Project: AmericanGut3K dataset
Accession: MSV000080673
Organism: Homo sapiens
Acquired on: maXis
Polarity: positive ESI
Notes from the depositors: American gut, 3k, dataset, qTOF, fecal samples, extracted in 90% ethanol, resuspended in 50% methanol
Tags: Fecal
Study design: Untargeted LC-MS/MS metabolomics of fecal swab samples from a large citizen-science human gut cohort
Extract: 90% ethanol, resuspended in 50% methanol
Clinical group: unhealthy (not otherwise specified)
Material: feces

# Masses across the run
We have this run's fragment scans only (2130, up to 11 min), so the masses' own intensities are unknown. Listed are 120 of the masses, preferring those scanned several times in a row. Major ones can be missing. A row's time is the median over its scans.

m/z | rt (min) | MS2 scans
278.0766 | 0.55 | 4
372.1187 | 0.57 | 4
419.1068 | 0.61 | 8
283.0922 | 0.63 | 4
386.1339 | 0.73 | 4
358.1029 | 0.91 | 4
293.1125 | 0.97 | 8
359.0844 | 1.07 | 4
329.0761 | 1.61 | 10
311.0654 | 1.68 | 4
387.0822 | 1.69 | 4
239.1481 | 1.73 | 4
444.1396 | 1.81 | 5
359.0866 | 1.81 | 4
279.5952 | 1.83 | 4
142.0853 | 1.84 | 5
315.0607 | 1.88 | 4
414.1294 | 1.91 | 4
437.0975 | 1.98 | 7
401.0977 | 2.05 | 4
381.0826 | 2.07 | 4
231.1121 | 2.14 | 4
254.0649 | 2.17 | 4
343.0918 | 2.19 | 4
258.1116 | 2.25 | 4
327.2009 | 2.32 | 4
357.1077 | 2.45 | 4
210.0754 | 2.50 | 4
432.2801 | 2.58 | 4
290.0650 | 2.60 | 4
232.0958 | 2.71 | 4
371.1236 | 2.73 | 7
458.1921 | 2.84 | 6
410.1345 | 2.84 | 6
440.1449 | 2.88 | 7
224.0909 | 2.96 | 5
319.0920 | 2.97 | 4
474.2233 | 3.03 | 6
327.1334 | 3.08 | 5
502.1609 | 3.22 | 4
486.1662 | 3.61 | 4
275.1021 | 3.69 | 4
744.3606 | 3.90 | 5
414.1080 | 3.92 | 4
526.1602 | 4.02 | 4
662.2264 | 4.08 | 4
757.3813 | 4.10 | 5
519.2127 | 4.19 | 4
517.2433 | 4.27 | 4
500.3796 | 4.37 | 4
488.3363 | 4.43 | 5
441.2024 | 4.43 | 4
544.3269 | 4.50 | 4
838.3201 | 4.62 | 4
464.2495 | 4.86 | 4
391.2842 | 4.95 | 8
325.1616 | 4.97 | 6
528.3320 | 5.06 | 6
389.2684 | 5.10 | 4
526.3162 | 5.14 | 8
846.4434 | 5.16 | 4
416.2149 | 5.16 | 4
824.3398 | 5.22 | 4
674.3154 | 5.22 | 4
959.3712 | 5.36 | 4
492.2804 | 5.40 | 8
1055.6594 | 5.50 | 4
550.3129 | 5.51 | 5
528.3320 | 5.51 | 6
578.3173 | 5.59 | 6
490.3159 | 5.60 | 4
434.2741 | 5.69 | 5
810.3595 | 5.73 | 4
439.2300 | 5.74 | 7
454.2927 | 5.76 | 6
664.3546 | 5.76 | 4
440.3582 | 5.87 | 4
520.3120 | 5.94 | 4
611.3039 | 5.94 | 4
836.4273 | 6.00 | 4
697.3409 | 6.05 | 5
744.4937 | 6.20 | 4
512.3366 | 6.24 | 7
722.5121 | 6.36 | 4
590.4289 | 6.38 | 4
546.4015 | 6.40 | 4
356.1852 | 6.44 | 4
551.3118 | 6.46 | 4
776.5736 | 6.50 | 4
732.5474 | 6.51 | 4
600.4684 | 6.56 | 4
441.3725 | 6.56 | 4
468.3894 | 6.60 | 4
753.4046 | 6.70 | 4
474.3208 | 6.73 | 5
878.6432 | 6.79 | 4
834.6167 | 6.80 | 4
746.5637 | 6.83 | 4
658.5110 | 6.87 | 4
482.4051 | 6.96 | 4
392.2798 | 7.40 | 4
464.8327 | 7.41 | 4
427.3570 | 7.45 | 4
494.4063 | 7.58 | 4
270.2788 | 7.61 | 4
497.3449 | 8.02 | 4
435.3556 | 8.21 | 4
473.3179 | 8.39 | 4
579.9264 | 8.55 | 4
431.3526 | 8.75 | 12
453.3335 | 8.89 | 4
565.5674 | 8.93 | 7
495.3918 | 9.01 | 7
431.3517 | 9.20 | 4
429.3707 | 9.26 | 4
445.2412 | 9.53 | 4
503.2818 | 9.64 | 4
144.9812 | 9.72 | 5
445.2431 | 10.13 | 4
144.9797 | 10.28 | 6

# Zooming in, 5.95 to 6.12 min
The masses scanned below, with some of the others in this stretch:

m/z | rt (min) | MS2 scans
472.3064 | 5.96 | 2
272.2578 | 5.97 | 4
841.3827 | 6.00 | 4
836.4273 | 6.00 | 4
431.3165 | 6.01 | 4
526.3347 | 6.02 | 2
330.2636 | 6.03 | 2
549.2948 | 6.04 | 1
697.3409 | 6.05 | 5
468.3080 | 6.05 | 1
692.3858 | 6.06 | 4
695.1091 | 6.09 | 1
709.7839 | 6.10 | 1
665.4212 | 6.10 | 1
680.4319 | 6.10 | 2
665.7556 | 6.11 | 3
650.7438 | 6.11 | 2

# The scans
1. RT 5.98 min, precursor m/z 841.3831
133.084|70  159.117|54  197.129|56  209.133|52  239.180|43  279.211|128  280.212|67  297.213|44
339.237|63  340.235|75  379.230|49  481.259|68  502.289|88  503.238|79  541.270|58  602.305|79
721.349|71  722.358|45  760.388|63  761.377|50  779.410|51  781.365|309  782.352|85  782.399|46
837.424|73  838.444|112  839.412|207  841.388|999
Tentative composition C41H54N8NaO10+. This scan alone may not settle the call.
Annotated peaks:
  841.388 C41H54N8NaO10+ precursor
  782.352 C41H48N7O9+
  279.211 C21H27+
  239.180 C18H23+
  159.117 C12H15+

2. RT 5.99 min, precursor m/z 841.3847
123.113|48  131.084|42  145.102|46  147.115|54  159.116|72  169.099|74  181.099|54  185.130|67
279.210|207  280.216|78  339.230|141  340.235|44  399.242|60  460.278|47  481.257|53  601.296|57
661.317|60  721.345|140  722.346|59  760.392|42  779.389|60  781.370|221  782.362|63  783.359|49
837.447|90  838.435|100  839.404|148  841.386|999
Tentative composition C41H54N8NaO10+. This scan alone may not settle the call.
Annotated peaks:
  841.386 C41H54N8NaO10+ precursor
  782.362 C40H51N6NaO9+•
  781.370 C41H49N8O8+
  279.210 C21H27+
  159.116 C12H15+
  131.084 C10H11+

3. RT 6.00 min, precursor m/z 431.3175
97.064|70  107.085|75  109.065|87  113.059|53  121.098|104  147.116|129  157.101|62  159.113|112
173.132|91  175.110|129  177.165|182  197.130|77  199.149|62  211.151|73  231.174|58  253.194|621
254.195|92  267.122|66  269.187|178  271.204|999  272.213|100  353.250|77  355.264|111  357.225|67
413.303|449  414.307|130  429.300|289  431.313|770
Ion C27H43O4+, likely [M+H]+ of C27H42O4; structure open.
Annotated peaks:
  431.313 C27H43O4+ precursor
  413.303 C27H41O3+ loss of H2O
  355.264 C24H35O2+ loss of C3H8O2
  272.213 C19H28O+•
  271.204 C19H27O+
  253.194 C19H25+
  231.174 C16H23O+
  199.149 C15H19+
  173.132 C13H17+
  157.101 C12H13+
  147.116 C11H15+
  113.059 C6H9O2+
  109.065 C7H9O+
  107.085 C8H11+
  97.064 C6H9O+

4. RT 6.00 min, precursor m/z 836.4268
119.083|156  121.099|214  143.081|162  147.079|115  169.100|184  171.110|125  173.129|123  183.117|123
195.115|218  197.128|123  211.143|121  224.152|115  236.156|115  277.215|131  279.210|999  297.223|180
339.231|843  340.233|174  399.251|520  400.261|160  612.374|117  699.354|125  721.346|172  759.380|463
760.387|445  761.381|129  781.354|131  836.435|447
Tentative composition C39H66NO18+.
Annotated peaks:
  836.435 C39H66NO18+ precursor
  761.381 C36H59NO16+•
  760.387 C37H60O16+•
  759.380 C37H59O16+ loss of C2H7NO2
  721.346 C33H55NO16+•
  699.354 C35H55O14+
  612.374 C32H54NO10+
  400.261 C28H34NO+
  399.251 C25H35O4+
  339.231 C23H31O2+
  279.210 C21H27+
  277.215 C18H29O2+
  236.156 C18H20+•
  195.115 C15H15+
  183.117 C14H15+
  169.100 C13H13+
  147.079 C10H11O+

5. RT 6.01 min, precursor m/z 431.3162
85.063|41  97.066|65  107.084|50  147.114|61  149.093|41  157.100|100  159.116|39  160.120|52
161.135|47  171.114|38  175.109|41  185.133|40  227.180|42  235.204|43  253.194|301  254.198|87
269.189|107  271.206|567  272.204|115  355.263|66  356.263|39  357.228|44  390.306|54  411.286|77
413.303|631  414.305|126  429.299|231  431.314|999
Ion C27H43O4+, likely [M+H]+ of C27H42O4; structure open.
Annotated peaks:
  431.314 C27H43O4+ precursor
  413.303 C27H41O3+ loss of H2O
  355.263 C24H35O2+ loss of C3H8O2
  271.206 C19H27O+
  269.189 C19H25O+
  253.194 C19H25+
  235.204 C16H27O+
  227.180 C17H23+
  185.133 C14H17+
  159.116 C12H15+
  157.100 C12H13+

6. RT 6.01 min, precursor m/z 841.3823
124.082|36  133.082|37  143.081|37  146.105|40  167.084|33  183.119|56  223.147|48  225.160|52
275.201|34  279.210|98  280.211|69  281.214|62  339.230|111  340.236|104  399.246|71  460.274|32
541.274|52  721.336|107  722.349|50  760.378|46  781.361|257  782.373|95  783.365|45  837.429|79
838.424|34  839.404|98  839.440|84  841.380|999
Tentative composition C41H54N8NaO10+. This scan alone may not settle the call.
Annotated peaks:
  841.380 C41H54N8NaO10+ precursor
  781.361 C39H50N8NaO8+ loss of C2H4O2
  281.214 C20H27N+•
  279.210 C21H27+
  275.201 C18H27O2+
  223.147 C17H19+
  167.084 C13H11+
  143.081 C6H11N2O2+

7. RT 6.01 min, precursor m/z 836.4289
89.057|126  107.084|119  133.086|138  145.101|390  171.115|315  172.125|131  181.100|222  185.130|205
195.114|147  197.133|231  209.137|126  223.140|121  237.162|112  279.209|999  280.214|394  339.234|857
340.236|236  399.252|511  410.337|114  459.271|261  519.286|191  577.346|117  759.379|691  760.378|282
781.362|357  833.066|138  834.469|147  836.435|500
Small ions: 145.101 C11H13+, 133.086 C6H13O3+.

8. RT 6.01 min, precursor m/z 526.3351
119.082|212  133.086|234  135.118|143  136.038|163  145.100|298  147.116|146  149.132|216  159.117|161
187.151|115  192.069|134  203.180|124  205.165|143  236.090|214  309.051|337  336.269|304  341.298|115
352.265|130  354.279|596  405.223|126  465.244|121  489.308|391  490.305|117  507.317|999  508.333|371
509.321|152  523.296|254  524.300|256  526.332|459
Small ions: 159.117 C12H15+, 149.132 C11H17+, 147.116 C11H15+, 145.100 C11H13+, 133.086 C6H13O3+. Possible markers: 133.086 (polyethylene glycol unit).

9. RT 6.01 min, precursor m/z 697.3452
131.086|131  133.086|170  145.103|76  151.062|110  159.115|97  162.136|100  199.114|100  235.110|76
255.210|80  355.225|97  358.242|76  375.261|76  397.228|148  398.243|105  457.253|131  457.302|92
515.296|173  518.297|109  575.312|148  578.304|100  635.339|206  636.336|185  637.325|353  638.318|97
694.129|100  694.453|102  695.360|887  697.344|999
Tentative composition C33H54NaO14+. This scan alone may not settle the call.
Annotated peaks:
  697.344 C33H54NaO14+ precursor
  637.325 C33H49O12+
  636.336 C30H52O14+•
  635.339 C32H52NaO11+ loss of CH2O3
  515.296 C28H44NaO7+
  457.302 C21H45O10+
  457.253 C25H38NaO6+
  398.243 C23H35NaO4+•
  255.210 C19H27+
  235.110 C15H16NaO+
  133.086 C6H13O3+
  131.086 C10H11+

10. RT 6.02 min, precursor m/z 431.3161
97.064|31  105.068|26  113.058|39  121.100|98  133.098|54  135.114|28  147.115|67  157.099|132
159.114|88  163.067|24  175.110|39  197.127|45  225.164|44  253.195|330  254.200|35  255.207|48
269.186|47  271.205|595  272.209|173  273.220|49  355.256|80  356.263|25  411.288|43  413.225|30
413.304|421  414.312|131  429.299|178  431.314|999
Ion C27H43O4+, likely [M+H]+ of C27H42O4; structure open. Likely class: Steroids and steroid derivatives.
Annotated peaks:
  431.314 C27H43O4+ precursor
  414.312 C27H42O3+•
  413.304 C27H41O3+ loss of H2O
  273.220 C19H29O+
  271.205 C19H27O+
  253.195 C19H25+
  225.164 C17H21+
  121.100 C9H13+
  97.064 C6H9O+

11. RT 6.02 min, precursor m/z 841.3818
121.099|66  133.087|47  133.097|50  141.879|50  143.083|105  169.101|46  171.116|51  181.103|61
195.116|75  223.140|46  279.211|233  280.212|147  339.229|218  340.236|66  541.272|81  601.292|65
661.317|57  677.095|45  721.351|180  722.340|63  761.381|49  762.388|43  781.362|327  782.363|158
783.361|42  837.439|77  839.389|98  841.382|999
Tentative composition C41H54N8NaO10+. This scan alone may not settle the call.
Annotated peaks:
  841.382 C41H54N8NaO10+ precursor
  781.362 C39H50N8NaO8+ loss of C2H4O2
  279.211 C21H27+
  195.116 C15H15+
  171.116 C13H15+
  169.101 C13H13+

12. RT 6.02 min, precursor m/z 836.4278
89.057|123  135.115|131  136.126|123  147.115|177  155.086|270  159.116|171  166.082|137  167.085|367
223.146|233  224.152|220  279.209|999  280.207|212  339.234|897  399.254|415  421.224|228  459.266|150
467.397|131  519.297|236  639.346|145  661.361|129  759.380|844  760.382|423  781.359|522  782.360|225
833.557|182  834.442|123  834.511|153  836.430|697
Tentative composition C39H66NO18+. This ion alone may not settle the call.
Annotated peaks:
  836.430 C39H66NO18+ precursor
  760.382 C37H60O16+•
  759.380 C37H59O16+ loss of C2H7NO2
  661.361 C29H57O16+
  459.266 C34H35O+
  421.224 C26H31NO4+•
  399.254 C25H35O4+
  280.207 C20H26N+
  279.209 C21H27+
  223.146 C17H19+
  167.085 C13H11+
  159.116 C12H15+
  155.086 C12H11+

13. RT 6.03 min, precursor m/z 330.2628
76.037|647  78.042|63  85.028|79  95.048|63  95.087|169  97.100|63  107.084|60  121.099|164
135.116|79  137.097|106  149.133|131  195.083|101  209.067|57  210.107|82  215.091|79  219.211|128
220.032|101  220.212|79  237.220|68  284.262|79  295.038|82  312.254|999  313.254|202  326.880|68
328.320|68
Composition C18H36NO4+; not identified further. This scan alone may not settle the call.

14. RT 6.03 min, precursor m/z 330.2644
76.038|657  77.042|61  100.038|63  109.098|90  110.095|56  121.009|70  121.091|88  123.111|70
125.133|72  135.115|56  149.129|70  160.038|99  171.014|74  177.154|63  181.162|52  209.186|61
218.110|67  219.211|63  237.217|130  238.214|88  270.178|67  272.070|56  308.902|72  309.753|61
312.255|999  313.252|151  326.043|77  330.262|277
Composition C18H36NO4+; not identified further. This scan alone may not settle the call.

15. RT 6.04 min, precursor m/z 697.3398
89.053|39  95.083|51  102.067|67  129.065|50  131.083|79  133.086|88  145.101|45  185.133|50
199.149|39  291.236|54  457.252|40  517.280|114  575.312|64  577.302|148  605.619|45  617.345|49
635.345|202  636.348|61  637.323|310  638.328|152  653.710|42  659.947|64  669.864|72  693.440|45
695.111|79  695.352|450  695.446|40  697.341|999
Tentative composition C33H54NaO14+. This scan alone may not settle the call.

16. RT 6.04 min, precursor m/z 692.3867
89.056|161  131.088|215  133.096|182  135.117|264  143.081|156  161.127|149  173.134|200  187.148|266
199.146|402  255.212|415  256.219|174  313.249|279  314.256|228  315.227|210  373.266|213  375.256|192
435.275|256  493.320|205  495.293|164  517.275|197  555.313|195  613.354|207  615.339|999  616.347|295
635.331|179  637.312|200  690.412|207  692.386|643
Tentative composition C33H58NO14+. This scan alone may not settle the call.
Annotated peaks:
  692.386 C33H58NO14+ precursor
  616.347 C31H52O12+•
  615.339 C31H51O12+ loss of C2H7NO2
  613.354 C32H53O11+ loss of CH5NO3
  555.313 C29H47O10+
  495.293 C27H43O8+
  493.320 C31H43NO4+•
  435.275 C25H39O6+
  375.256 C26H33NO+•
  256.219 C19H28+•
  187.148 C14H19+
  135.117 C10H15+

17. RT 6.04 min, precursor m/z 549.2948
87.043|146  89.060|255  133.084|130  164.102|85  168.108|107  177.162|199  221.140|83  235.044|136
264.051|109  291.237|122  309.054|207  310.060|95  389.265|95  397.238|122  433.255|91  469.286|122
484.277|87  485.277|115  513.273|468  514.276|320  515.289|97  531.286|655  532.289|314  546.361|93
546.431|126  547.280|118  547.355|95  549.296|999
Neutral losses: 2 H2O to 513.273, CH2O2 + H2O to 485.277. Small ions: 89.060 C4H9O2+, 87.043 C4H7O2+. Possible markers: 89.060 (polyethylene glycol unit).

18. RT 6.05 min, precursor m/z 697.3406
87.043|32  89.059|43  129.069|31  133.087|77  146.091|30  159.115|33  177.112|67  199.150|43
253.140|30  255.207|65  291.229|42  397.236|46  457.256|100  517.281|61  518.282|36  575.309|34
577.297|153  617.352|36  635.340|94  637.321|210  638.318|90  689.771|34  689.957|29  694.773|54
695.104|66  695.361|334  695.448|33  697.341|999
Tentative composition C33H54NaO14+. This scan alone may not settle the call.
Annotated peaks:
  697.341 C33H54NaO14+ precursor
  635.340 C32H52NaO11+ loss of CH2O3
  518.282 C27H43NaO8+•
  517.281 C22H45O13+
  457.256 C25H38NaO6+
  397.236 C23H34NaO4+
  291.229 C17H32NaO2+
  253.140 C12H22NaO4+
  177.112 C8H17O4+
  129.069 C10H9+
  89.059 C4H9O2+
  87.043 C4H7O2+

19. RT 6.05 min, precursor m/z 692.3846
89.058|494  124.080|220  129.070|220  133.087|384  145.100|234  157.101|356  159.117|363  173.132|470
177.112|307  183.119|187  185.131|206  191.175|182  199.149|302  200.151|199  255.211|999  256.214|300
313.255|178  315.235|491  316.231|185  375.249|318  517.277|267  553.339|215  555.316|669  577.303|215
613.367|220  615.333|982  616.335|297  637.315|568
Tentative composition C33H58NO14+. This scan alone may not settle the call.
Annotated peaks:
  615.333 C31H51O12+ loss of C2H7NO2
  577.303 C31H45O10+
  555.316 C29H47O10+
  553.339 C30H49O9+
  255.211 C19H27+
  199.149 C15H19+
  177.112 C8H17O4+
  173.132 C13H17+
  159.117 C12H15+
  157.101 C12H13+
  133.087 C9H11N+•
  129.070 C10H9+

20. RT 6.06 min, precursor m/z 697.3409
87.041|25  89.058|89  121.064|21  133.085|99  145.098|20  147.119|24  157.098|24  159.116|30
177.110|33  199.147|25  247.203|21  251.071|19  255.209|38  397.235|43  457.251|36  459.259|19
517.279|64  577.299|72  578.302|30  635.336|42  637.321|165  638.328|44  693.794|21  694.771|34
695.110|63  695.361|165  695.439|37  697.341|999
Tentative composition C33H54NaO14+. This scan alone may not settle the call.
Annotated peaks:
  697.341 C33H54NaO14+ precursor
  635.336 C32H52NaO11+ loss of CH2O3
  517.279 C27H42NaO8+
  459.259 C23H39O9+
  397.235 C23H34NaO4+
  247.203 C15H28NaO+
  159.116 C12H15+
  133.085 C6H13O3+
  121.064 C8H9O+

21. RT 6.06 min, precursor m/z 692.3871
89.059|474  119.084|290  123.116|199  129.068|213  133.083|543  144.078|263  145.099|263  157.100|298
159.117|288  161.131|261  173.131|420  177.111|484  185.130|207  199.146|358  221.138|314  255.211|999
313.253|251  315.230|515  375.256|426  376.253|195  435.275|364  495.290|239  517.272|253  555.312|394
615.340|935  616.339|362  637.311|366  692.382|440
Tentative composition C33H58NO14+. This scan alone may not settle the call.
Annotated peaks:
  692.382 C33H58NO14+ precursor
  615.340 C31H51O12+ loss of C2H7NO2
  555.312 C29H47O10+
  435.275 C25H39O6+
  375.256 C26H33NO+•
  315.230 C21H31O2+
  313.253 C22H33O+
  255.211 C19H27+
  221.138 C10H21O5+
  199.146 C15H19+
  177.111 C8H17O4+
  161.131 C12H17+
  159.117 C12H15+
  157.100 C12H13+
  123.116 C9H15+
  119.084 C9H11+
  89.059 C4H9O2+

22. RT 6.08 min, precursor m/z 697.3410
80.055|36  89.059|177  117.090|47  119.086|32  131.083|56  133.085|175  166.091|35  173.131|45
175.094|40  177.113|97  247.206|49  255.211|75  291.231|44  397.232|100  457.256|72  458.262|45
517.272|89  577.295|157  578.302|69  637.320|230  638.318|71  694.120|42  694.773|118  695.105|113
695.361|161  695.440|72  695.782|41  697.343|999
Tentative composition C33H54NaO14+. This scan alone may not settle the call.
Annotated peaks:
  697.343 C33H54NaO14+ precursor
  578.302 C29H47NaO10+•
  577.295 C29H46NaO10+
  458.262 C25H39NaO6+•
  457.256 C25H38NaO6+
  397.232 C23H34NaO4+
  291.231 C19H31O2+
  255.211 C19H27+
  247.206 C17H27O+
  173.131 C13H17+
  133.085 C6H13O3+
  117.090 C6H13O2+
  89.059 C4H9O2+

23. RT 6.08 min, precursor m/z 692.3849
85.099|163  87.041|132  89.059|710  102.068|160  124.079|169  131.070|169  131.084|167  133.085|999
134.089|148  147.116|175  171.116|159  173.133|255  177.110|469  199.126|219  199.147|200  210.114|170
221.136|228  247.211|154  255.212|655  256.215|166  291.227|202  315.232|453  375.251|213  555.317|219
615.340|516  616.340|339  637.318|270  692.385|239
Tentative composition C33H58NO14+. This scan alone may not settle the call.

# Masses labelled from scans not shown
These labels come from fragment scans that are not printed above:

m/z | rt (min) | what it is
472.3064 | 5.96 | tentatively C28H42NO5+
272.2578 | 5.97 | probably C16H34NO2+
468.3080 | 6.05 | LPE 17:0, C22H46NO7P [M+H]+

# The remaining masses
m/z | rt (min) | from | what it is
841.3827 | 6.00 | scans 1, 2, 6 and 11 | tentatively C41H54N8NaO10+
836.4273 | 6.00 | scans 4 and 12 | tentatively C39H66NO18+
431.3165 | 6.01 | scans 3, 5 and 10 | probably C27H42O4 [M+H]+
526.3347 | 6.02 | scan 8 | unassigned
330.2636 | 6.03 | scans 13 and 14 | probably C18H36NO4+
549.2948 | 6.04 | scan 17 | unassigned
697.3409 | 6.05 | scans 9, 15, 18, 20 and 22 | tentatively C33H54NaO14+
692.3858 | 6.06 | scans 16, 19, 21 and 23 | tentatively C33H58NO14+
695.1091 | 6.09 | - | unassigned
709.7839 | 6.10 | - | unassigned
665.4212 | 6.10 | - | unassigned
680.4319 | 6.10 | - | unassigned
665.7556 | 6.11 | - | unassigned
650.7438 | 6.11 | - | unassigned